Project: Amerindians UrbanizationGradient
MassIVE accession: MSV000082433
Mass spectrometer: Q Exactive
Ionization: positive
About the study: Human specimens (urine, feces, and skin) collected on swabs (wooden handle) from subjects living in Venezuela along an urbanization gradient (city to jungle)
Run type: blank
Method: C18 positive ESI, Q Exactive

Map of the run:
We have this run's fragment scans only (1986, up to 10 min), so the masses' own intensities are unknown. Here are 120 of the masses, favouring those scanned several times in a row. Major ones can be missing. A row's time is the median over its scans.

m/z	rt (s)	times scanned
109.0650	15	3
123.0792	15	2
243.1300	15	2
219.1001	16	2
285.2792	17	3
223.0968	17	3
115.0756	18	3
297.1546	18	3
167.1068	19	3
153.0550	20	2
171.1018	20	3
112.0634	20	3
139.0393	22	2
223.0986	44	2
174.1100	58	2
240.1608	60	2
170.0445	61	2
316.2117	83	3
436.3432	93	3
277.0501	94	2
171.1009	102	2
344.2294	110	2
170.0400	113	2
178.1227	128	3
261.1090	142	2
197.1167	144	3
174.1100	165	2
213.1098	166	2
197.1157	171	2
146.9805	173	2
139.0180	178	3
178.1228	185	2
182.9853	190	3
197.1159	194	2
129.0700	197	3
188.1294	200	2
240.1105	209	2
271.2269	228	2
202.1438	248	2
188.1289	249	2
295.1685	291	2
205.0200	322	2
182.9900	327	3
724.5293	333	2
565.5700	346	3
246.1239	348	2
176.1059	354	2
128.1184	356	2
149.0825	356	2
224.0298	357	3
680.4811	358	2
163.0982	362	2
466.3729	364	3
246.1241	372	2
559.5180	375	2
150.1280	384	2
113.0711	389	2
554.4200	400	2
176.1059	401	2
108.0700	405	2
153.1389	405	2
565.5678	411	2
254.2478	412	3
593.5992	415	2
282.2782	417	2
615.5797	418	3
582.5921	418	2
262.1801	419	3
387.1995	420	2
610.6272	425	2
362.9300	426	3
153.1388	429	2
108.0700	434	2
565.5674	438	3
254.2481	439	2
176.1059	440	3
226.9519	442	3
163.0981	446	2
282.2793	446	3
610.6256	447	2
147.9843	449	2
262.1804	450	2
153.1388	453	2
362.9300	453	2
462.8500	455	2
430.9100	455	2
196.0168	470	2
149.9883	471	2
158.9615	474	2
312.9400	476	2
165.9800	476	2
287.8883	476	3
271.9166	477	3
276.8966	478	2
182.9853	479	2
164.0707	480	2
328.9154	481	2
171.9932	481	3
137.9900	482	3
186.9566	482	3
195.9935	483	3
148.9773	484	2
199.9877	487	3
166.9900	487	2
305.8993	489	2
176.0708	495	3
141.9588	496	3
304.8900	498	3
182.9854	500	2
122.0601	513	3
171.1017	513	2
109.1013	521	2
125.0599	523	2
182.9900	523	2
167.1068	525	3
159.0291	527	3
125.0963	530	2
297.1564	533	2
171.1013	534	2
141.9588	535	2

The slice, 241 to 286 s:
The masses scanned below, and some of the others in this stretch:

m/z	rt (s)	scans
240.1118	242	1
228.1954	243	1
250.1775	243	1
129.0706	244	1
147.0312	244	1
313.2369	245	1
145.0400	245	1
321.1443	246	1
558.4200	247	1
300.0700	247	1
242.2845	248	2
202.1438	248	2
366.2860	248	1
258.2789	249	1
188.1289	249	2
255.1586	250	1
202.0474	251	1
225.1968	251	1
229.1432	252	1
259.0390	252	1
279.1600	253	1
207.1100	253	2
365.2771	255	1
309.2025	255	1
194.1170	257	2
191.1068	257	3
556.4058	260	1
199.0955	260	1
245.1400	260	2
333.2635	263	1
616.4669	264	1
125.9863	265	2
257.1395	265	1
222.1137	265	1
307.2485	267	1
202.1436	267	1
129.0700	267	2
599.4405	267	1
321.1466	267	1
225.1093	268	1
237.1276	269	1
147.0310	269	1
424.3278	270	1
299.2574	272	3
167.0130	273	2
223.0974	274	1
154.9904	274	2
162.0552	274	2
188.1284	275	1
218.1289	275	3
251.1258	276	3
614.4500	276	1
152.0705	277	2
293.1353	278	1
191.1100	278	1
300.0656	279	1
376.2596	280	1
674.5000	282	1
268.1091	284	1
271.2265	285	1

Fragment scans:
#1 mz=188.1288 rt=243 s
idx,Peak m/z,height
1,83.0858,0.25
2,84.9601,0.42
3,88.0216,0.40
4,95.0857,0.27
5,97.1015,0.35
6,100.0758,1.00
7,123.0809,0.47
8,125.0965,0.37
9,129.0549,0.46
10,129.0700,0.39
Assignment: Ion formula probably C9H18NO3+. (p = 0.85).
Peak assignments:
m/z 83.0858 C6H11+
m/z 95.0857 C7H11+
m/z 97.1015 C7H13+
m/z 100.0758 C5H10NO+
m/z 123.0809 C8H11O+
m/z 125.0965 C8H13O+
m/z 129.0549 C6H9O3+

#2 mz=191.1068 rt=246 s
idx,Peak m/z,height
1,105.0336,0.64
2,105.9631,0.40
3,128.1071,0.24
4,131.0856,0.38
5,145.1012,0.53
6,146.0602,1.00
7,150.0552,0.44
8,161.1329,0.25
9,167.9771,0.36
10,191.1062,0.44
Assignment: The ion is C12H15O2+. A better scan would help confirm this. Some main peaks are unassigned, so the spectrum may be mixed.

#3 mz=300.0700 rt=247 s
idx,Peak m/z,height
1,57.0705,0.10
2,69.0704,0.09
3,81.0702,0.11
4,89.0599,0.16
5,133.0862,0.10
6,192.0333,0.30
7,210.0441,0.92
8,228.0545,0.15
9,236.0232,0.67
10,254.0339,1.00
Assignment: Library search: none. No formula scored well. Small ions: 133.0862 C6H13O3+, 89.0599 C4H9O2+, 81.0702 C6H9+, 69.0704 C5H9+, 57.0705 C4H9+. Commonly read as 89.0599 (polyethylene glycol unit), though other structures fit.

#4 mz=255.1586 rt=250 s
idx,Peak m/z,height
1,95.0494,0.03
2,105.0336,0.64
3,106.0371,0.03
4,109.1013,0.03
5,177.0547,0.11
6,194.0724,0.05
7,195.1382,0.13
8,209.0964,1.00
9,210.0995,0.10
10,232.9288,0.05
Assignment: The ion is C14H23O4+. A better scan would help confirm this. Some main peaks are unassigned, so the spectrum may be mixed.

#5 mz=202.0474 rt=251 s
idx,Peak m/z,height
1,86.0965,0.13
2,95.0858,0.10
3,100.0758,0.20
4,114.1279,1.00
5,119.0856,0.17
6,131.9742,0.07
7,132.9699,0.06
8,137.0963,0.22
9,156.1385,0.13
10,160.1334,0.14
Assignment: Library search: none. No formula scored well.

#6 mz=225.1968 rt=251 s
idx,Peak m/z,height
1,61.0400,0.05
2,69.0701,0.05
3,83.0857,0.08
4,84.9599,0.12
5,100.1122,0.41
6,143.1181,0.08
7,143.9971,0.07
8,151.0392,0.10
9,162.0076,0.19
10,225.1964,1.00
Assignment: [M+H]+ of C13H24N2O; best candidate, uncertain: Dicyclohexylurea, O=C(NC1CCCCC1)NC1CCCCC1. (p = 0.65).
Chance of each structure for C13H24N2O [M+H]+:
Dicyclohexylurea, O=C(NC1CCCCC1)NC1CCCCC1 0.65
not listed 0.35
Peak assignments:
m/z 69.0701 C5H9+
m/z 83.0857 C6H11+
m/z 100.1122 C6H14N+
m/z 143.1181 C7H15N2O+
m/z 225.1964 precursor

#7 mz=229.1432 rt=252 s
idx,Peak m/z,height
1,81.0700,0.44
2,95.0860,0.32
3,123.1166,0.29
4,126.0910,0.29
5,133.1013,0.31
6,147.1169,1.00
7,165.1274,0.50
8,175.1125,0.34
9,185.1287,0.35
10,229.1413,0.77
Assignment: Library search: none. No formula scored well. Mass differences fit 3 H2O to 175.1125, CH2O2 + H2O to 165.1274. Small ions: 165.1274 C11H17O+, 123.1166 C9H15+, 95.0860 C7H11+, 81.0700 C6H9+.

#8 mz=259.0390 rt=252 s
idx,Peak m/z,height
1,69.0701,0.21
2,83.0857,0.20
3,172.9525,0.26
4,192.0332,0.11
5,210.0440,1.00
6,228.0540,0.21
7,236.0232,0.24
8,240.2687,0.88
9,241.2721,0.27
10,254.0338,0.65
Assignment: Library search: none. No formula scored well. Small ions: 69.0701 C5H9+.

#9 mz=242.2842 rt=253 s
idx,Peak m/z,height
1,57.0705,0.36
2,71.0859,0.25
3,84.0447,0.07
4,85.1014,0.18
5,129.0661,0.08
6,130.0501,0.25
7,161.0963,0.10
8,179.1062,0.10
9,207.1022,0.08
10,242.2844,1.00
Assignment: The ion is C16H36N+. A better scan would help confirm this.

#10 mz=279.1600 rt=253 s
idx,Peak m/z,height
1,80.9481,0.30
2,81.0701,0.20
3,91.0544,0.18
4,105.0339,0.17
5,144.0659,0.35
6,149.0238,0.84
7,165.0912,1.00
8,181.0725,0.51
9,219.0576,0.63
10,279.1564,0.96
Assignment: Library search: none. No formula scored well. Small ions: 91.0544 C7H7+, 81.0701 C6H9+. Commonly read as 91.0544 (benzyl or tropylium), though other structures fit.

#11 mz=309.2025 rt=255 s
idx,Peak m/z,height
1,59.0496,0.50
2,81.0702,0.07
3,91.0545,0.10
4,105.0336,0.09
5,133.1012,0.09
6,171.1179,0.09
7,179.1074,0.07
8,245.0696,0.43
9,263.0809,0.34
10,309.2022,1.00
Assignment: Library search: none. No formula scored well. Small ions: 91.0545 C7H7+, 81.0702 C6H9+, 59.0496 C3H7O+. Commonly read as 91.0545 (benzyl or tropylium), though other structures fit.

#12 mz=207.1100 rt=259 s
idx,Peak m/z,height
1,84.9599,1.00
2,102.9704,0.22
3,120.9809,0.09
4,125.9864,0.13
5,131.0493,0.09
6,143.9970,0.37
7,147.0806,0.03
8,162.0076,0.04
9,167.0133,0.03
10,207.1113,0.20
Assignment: Ion formula probably C9H16N2NaO2+. Another ion of the same compound would help confirm this. Some main peaks are unassigned, so the spectrum may be mixed.

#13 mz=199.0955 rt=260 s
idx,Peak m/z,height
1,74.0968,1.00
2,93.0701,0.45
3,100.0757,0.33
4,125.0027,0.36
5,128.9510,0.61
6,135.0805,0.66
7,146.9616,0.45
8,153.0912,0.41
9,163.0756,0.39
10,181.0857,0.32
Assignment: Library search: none. No formula scored well. Mass differences fit H2O to 181.0857, 2 H2O to 163.0756, CH2O2 to 153.0912, CH2O2 + H2O to 135.0805. Small ions: 135.0805 C9H11O+, 93.0701 C7H9+.

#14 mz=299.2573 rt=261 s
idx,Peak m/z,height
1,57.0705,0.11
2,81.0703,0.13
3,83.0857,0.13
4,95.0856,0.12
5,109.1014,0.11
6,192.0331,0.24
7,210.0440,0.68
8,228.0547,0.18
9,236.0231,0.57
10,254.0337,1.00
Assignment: Ion C18H35O3+, likely [M+H]+ of C18H34O3; structure open. Some main peaks are unassigned, so the spectrum may be mixed.

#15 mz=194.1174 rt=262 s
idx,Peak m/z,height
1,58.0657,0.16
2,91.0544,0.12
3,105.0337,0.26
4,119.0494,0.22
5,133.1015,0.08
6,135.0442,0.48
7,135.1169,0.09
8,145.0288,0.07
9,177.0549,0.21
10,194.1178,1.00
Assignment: Ion formula probably C11H16NO2+. (p = 0.57).
Peak assignments:
m/z 58.0657 C3H8N+
m/z 91.0544 C7H7+
m/z 105.0337 C7H5O+
m/z 119.0494 C8H7O+
m/z 133.1015 C10H13+
m/z 135.0442 C8H7O2+
m/z 135.1169 C10H15+
m/z 194.1178 precursor

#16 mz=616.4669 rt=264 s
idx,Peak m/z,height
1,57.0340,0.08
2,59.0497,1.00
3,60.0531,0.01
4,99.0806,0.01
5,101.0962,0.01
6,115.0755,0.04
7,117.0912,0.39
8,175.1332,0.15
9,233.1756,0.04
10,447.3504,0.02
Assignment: [M+NH4]+ of C30H62O11, probably PPG (10), CC(O)COC(C)COC(C)COC(C)COC(C)COC(C)COC(C)COC(C)COC(C)COC(C)CO. (p = 0.81). Class: Organooxygen compounds.
Chance of each structure for C30H62O11 [M+NH4]+:
PPG (10), CC(O)COC(C)COC(C)COC(C)COC(C)COC(C)COC(C)COC(C)COC(C)COC(C)CO 0.81
CC(O)COC(C)COC(C)COC(C)COC(C)COCC(C)OCC(C)OCC(C)OCC(C)OCC(C)O 0.06
not listed 0.13
Peak assignments:
m/z 57.0340 C3H5O+
m/z 59.0497 C3H7O+
m/z 117.0912 C6H13O2+
m/z 175.1332 C9H19O3+

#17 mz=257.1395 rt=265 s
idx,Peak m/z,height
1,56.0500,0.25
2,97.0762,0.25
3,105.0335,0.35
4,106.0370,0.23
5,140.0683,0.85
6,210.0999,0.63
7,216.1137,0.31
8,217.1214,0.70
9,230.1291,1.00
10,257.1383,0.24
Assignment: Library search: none. No formula scored well. Mass differences fit HCN to 230.1291. Small ions: 97.0762 C5H9N2+, 56.0500 C3H6N+.

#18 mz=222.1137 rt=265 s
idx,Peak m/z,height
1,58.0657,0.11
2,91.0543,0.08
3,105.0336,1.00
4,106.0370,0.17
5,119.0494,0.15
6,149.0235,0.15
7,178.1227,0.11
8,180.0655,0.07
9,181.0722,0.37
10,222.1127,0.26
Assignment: The ion is C12H16NO3+. A better scan would help confirm this. (p = 0.92).
Peak assignments:
m/z 58.0657 C3H8N+
m/z 91.0543 C7H7+
m/z 105.0336 C7H5O+
m/z 119.0494 C8H7O+
m/z 149.0235 C8H5O3+
m/z 178.1227 C11H16NO+
m/z 180.0655 C9H10NO3+
m/z 222.1127 precursor

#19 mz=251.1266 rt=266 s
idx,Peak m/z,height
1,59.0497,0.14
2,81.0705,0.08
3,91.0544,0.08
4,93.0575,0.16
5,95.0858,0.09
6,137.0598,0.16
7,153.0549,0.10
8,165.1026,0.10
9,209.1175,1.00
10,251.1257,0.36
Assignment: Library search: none. No formula scored well. Small ions: 153.0549 C8H9O3+, 95.0858 C7H11+, 91.0544 C7H7+, 81.0705 C6H9+, 59.0497 C3H7O+.

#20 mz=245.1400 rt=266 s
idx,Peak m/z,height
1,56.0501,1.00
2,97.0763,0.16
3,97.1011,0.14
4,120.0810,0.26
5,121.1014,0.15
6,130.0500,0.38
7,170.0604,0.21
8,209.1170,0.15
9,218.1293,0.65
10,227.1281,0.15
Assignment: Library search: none. No formula scored well. Mass differences fit HCN to 218.1293. Small ions: 121.1014 C9H13+, 120.0810 C8H10N+, 97.1011 C7H13+, 97.0763 C5H9N2+, 56.0501 C3H6N+. Commonly read as 120.0810 (phenylalanine immonium), though other structures fit.

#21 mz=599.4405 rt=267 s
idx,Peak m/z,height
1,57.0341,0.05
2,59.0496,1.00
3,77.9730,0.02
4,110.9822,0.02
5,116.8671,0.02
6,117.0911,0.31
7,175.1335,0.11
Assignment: Comes out with scan 16, and the two masses fit one molecule, C30H62O11, as [M+NH4]+ there and [M+H]+ here. [M+H]+ of C30H62O11, probably PPG (10), CC(O)COC(C)COC(C)COC(C)COC(C)COC(C)COC(C)COC(C)COC(C)COC(C)CO. (p = 0.72). Class: Organooxygen compounds.
Chance of each structure for C30H62O11 [M+H]+:
PPG (10), CC(O)COC(C)COC(C)COC(C)COC(C)COC(C)COC(C)COC(C)COC(C)COC(C)CO 0.72
CC(O)COC(C)COC(C)COC(C)COC(C)COCC(C)OCC(C)OCC(C)OCC(C)OCC(C)O 0.05
not listed 0.23
Peak assignments:
m/z 57.0341 C3H5O+
m/z 59.0496 C3H7O+
m/z 117.0911 C6H13O2+
m/z 175.1335 C9H19O3+

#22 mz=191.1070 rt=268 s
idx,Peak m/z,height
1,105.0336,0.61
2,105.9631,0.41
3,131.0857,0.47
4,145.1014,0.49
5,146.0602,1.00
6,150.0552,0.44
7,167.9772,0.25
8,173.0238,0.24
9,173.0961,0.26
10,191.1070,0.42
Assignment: Ion formula probably C12H15O2+. A better scan would help confirm this. Some main peaks are unassigned, so the spectrum may be mixed.

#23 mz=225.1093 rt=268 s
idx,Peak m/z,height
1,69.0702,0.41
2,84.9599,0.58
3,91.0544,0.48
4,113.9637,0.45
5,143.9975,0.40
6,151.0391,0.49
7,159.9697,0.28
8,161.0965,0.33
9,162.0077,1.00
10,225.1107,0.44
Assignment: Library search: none. No formula scored well. Small ions: 69.0702 C5H9+.

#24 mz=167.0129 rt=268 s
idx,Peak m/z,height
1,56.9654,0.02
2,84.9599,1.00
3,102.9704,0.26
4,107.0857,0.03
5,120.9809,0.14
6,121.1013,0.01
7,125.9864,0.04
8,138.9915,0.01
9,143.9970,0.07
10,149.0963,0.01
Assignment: Reads as inorganic or metal-containing ion. (p = 0.80)

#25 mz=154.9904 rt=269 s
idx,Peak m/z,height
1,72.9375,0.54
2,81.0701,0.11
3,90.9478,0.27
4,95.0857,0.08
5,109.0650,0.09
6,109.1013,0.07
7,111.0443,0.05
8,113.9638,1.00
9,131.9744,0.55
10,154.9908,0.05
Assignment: Reads as inorganic or metal-containing ion. (p = 0.80)

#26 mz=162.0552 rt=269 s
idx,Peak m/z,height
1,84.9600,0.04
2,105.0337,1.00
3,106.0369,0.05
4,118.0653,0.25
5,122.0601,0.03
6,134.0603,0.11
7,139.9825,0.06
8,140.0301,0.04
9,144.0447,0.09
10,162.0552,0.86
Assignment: The ion is C9H8NO2+. (p = 0.99).
Peak assignments:
m/z 105.0337 C7H5O+
m/z 118.0653 C8H8N+
m/z 134.0603 C8H8NO+
m/z 144.0447 C9H6NO+
m/z 162.0552 precursor

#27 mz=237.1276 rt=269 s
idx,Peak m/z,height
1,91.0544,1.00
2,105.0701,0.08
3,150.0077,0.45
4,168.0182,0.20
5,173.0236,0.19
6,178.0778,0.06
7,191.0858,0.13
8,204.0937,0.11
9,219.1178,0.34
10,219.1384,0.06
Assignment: Ion C17H17O+, likely [M+H]+ of C17H16O; structure open. (p = 0.76).
Chance of each structure for C17H16O [M+H]+:
OCC1CC2c3ccccc3C1c1ccccc12 0.11
OCC12CCC(c3ccccc31)c1ccccc12 0.10
not listed 0.79
Peak assignments:
m/z 91.0544 C7H7+
m/z 105.0701 C8H9+
m/z 191.0858 C15H11+
m/z 204.0937 C16H12+•
m/z 219.1178 C17H15+

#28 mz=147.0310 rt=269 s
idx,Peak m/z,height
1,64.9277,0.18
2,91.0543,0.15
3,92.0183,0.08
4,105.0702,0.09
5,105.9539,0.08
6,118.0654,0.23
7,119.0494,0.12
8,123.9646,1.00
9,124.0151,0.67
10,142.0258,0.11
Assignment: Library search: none. No formula scored well.

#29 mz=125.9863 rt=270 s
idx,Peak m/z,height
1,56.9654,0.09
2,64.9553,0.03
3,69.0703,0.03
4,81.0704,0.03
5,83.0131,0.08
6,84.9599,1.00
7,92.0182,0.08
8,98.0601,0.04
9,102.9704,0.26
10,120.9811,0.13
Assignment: Reads as calcium adduct ion (CaC3H4NO2+). (p = 0.65)

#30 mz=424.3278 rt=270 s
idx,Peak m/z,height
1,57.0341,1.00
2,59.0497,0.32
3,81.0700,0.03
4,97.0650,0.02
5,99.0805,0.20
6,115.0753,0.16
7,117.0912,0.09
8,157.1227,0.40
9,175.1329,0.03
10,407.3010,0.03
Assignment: [M+NH4]+ of C21H42O7; best candidate, uncertain: C=CCOCC(C)OCC(C)OCC(C)OCC(C)OCC(C)OCC(C)O. (p = 0.61).
Chance of each structure for C21H42O7 [M+NH4]+:
C=CCOCC(C)OCC(C)OCC(C)OCC(C)OCC(C)OCC(C)O 0.61
C=CCOC(C)COC(C)COC(C)COC(C)COC(C)COC(C)CO (in silico) 0.03
not listed 0.36
Peak assignments:
m/z 57.0341 C3H5O+
m/z 59.0497 C3H7O+
m/z 99.0805 C6H11O+
m/z 115.0753 C6H11O2+
m/z 117.0912 C6H13O2+
m/z 157.1227 C9H17O2+

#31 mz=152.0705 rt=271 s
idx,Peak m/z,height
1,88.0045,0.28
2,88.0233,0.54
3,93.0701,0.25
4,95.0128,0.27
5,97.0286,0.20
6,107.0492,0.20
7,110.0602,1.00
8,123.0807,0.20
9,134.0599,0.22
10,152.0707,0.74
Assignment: Ion C8H10NO2+, likely [M+H]+ of C8H9NO2; structure open. (p = 0.91).
Chance of each structure for C8H9NO2 [M+H]+:
Acetaminophen, CC(=O)Nc1ccc(O)cc1 0.27
3-Acetamidophenol, CC(=O)Nc1cccc(O)c1 0.09
2-Acetamidophenol, CC(=O)Nc1ccccc1O 0.03
not listed 0.61
Peak assignments:
m/z 93.0701 C7H9+
m/z 95.0128 C5H3O2+
m/z 97.0286 C5H5O2+
m/z 107.0492 C7H7O+
m/z 110.0602 C6H8NO+
m/z 134.0599 C8H8NO+
m/z 152.0707 precursor

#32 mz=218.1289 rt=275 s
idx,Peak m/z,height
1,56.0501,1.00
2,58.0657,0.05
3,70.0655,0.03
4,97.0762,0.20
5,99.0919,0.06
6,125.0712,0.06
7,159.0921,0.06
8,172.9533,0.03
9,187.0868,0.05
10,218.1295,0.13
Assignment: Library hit: Noramidopyrine; C12H15N3O; [M+H]+; CNc1c(C)n(C)n(-c2ccccc2)c1=O. A positional isomer or stereoisomer could give the same spectrum.
Peak assignments:
m/z 56.0501 C3H6N+
m/z 58.0657 C3H8N+
m/z 70.0655 C4H8N+
m/z 97.0762 C5H9N2+
m/z 159.0921 C10H11N2+
m/z 218.1295 precursor

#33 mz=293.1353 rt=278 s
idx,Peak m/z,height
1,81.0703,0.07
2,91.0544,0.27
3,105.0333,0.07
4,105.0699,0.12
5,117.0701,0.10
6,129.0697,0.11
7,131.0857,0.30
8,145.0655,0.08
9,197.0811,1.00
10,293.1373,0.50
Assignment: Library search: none. Formula candidates: C11H21N2O7+, score 0.43. Small ions: 131.0857 C10H11+, 129.0697 C10H9+, 117.0701 C9H9+, 105.0699 C8H9+, 91.0544 C7H7+, 81.0703 C6H9+. Commonly read as 91.0544 (benzyl or tropylium), though other structures fit.

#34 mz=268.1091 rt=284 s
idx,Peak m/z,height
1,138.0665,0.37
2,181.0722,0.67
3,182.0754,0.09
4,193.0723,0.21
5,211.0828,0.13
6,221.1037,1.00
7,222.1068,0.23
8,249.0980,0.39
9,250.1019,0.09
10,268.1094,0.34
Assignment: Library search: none. No formula scored well.

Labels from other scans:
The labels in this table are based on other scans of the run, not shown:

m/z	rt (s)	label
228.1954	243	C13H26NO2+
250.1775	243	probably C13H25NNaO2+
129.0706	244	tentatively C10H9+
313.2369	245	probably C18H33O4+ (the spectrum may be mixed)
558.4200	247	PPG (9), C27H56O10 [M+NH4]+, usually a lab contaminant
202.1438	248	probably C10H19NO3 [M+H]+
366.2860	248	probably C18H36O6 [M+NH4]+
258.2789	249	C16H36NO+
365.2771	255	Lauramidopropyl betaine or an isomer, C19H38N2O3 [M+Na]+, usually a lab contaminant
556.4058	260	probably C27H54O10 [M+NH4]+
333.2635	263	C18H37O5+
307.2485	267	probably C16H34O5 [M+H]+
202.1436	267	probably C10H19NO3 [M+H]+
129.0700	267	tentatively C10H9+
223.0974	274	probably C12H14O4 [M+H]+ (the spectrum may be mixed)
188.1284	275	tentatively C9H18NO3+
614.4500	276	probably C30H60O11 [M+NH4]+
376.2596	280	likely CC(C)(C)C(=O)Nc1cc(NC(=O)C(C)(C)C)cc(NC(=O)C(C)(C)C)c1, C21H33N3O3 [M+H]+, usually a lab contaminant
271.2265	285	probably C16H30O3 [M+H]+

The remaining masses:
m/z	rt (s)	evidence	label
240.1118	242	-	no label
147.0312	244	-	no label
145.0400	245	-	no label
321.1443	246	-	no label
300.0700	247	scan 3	no label
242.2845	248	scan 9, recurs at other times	probably C16H36N+ (perhaps background, or a peak's tail)
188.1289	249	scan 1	tentatively C9H18NO3+
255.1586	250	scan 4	probably C14H23O4+ (the spectrum may be mixed)
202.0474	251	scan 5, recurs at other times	no label (perhaps background, or a peak's tail)
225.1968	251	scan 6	tentatively Dicyclohexylurea, C13H24N2O [M+H]+, usually a lab contaminant
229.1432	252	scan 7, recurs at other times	no label (perhaps background, or a peak's tail)
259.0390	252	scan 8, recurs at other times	no label (perhaps background, or a peak's tail)
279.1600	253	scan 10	no label
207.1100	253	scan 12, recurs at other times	tentatively C9H16N2NaO2+ (the spectrum may be mixed) (perhaps background, or a peak's tail)
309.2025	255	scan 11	no label
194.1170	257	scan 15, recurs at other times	tentatively C11H16NO2+ (perhaps background, or a peak's tail)
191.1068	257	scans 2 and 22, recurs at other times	probably C12H15O2+ (the spectrum may be mixed) (perhaps background, or a peak's tail)
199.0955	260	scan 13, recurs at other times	no label (perhaps background, or a peak's tail)
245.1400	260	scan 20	no label
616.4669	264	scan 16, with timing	probably [M+NH4]+ of the molecule that gives 599.4405 (likely PPG (10)), usually a lab contaminant
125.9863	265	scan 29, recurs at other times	probably a calcium adduct ion (perhaps background, or a peak's tail)
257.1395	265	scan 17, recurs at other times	no label (perhaps background, or a peak's tail)
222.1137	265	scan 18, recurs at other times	probably C12H16NO3+ (perhaps background, or a peak's tail)
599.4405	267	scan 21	likely PPG (10), C30H62O11 [M+H]+, usually a lab contaminant
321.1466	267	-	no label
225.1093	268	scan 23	no label
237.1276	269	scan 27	probably C17H16O [M+H]+
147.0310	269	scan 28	no label
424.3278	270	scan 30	tentatively C=CCOCC(C)OCC(C)OCC(C)OCC(C)OCC(C)OCC(C)O, C21H42O7 [M+NH4]+, usually a lab contaminant
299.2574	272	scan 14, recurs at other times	probably C18H34O3 [M+H]+ (the spectrum may be mixed) (perhaps background, or a peak's tail)
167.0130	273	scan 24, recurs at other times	probably an inorganic or metal-containing ion (perhaps background, or a peak's tail)
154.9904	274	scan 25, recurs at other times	probably an inorganic or metal-containing ion (perhaps background, or a peak's tail)
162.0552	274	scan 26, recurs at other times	C9H8NO2+ (perhaps background, or a peak's tail)
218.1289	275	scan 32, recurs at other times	putatively Noramidopyrine, C12H15N3O [M+H]+ (perhaps background, or a peak's tail)
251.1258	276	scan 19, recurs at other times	no label (perhaps background, or a peak's tail)
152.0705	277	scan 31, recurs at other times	probably C8H9NO2 [M+H]+ (perhaps background, or a peak's tail)
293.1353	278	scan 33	no label
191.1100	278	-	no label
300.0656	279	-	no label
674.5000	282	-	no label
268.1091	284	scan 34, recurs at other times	no label (perhaps background, or a peak's tail)

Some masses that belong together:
- At 267 s, 2 masses probably come from one molecule, likely PPG (10) (C30H62O11), usually a lab contaminant: 599.4405 [M+H]+ and 616.4669 [M+NH4]+.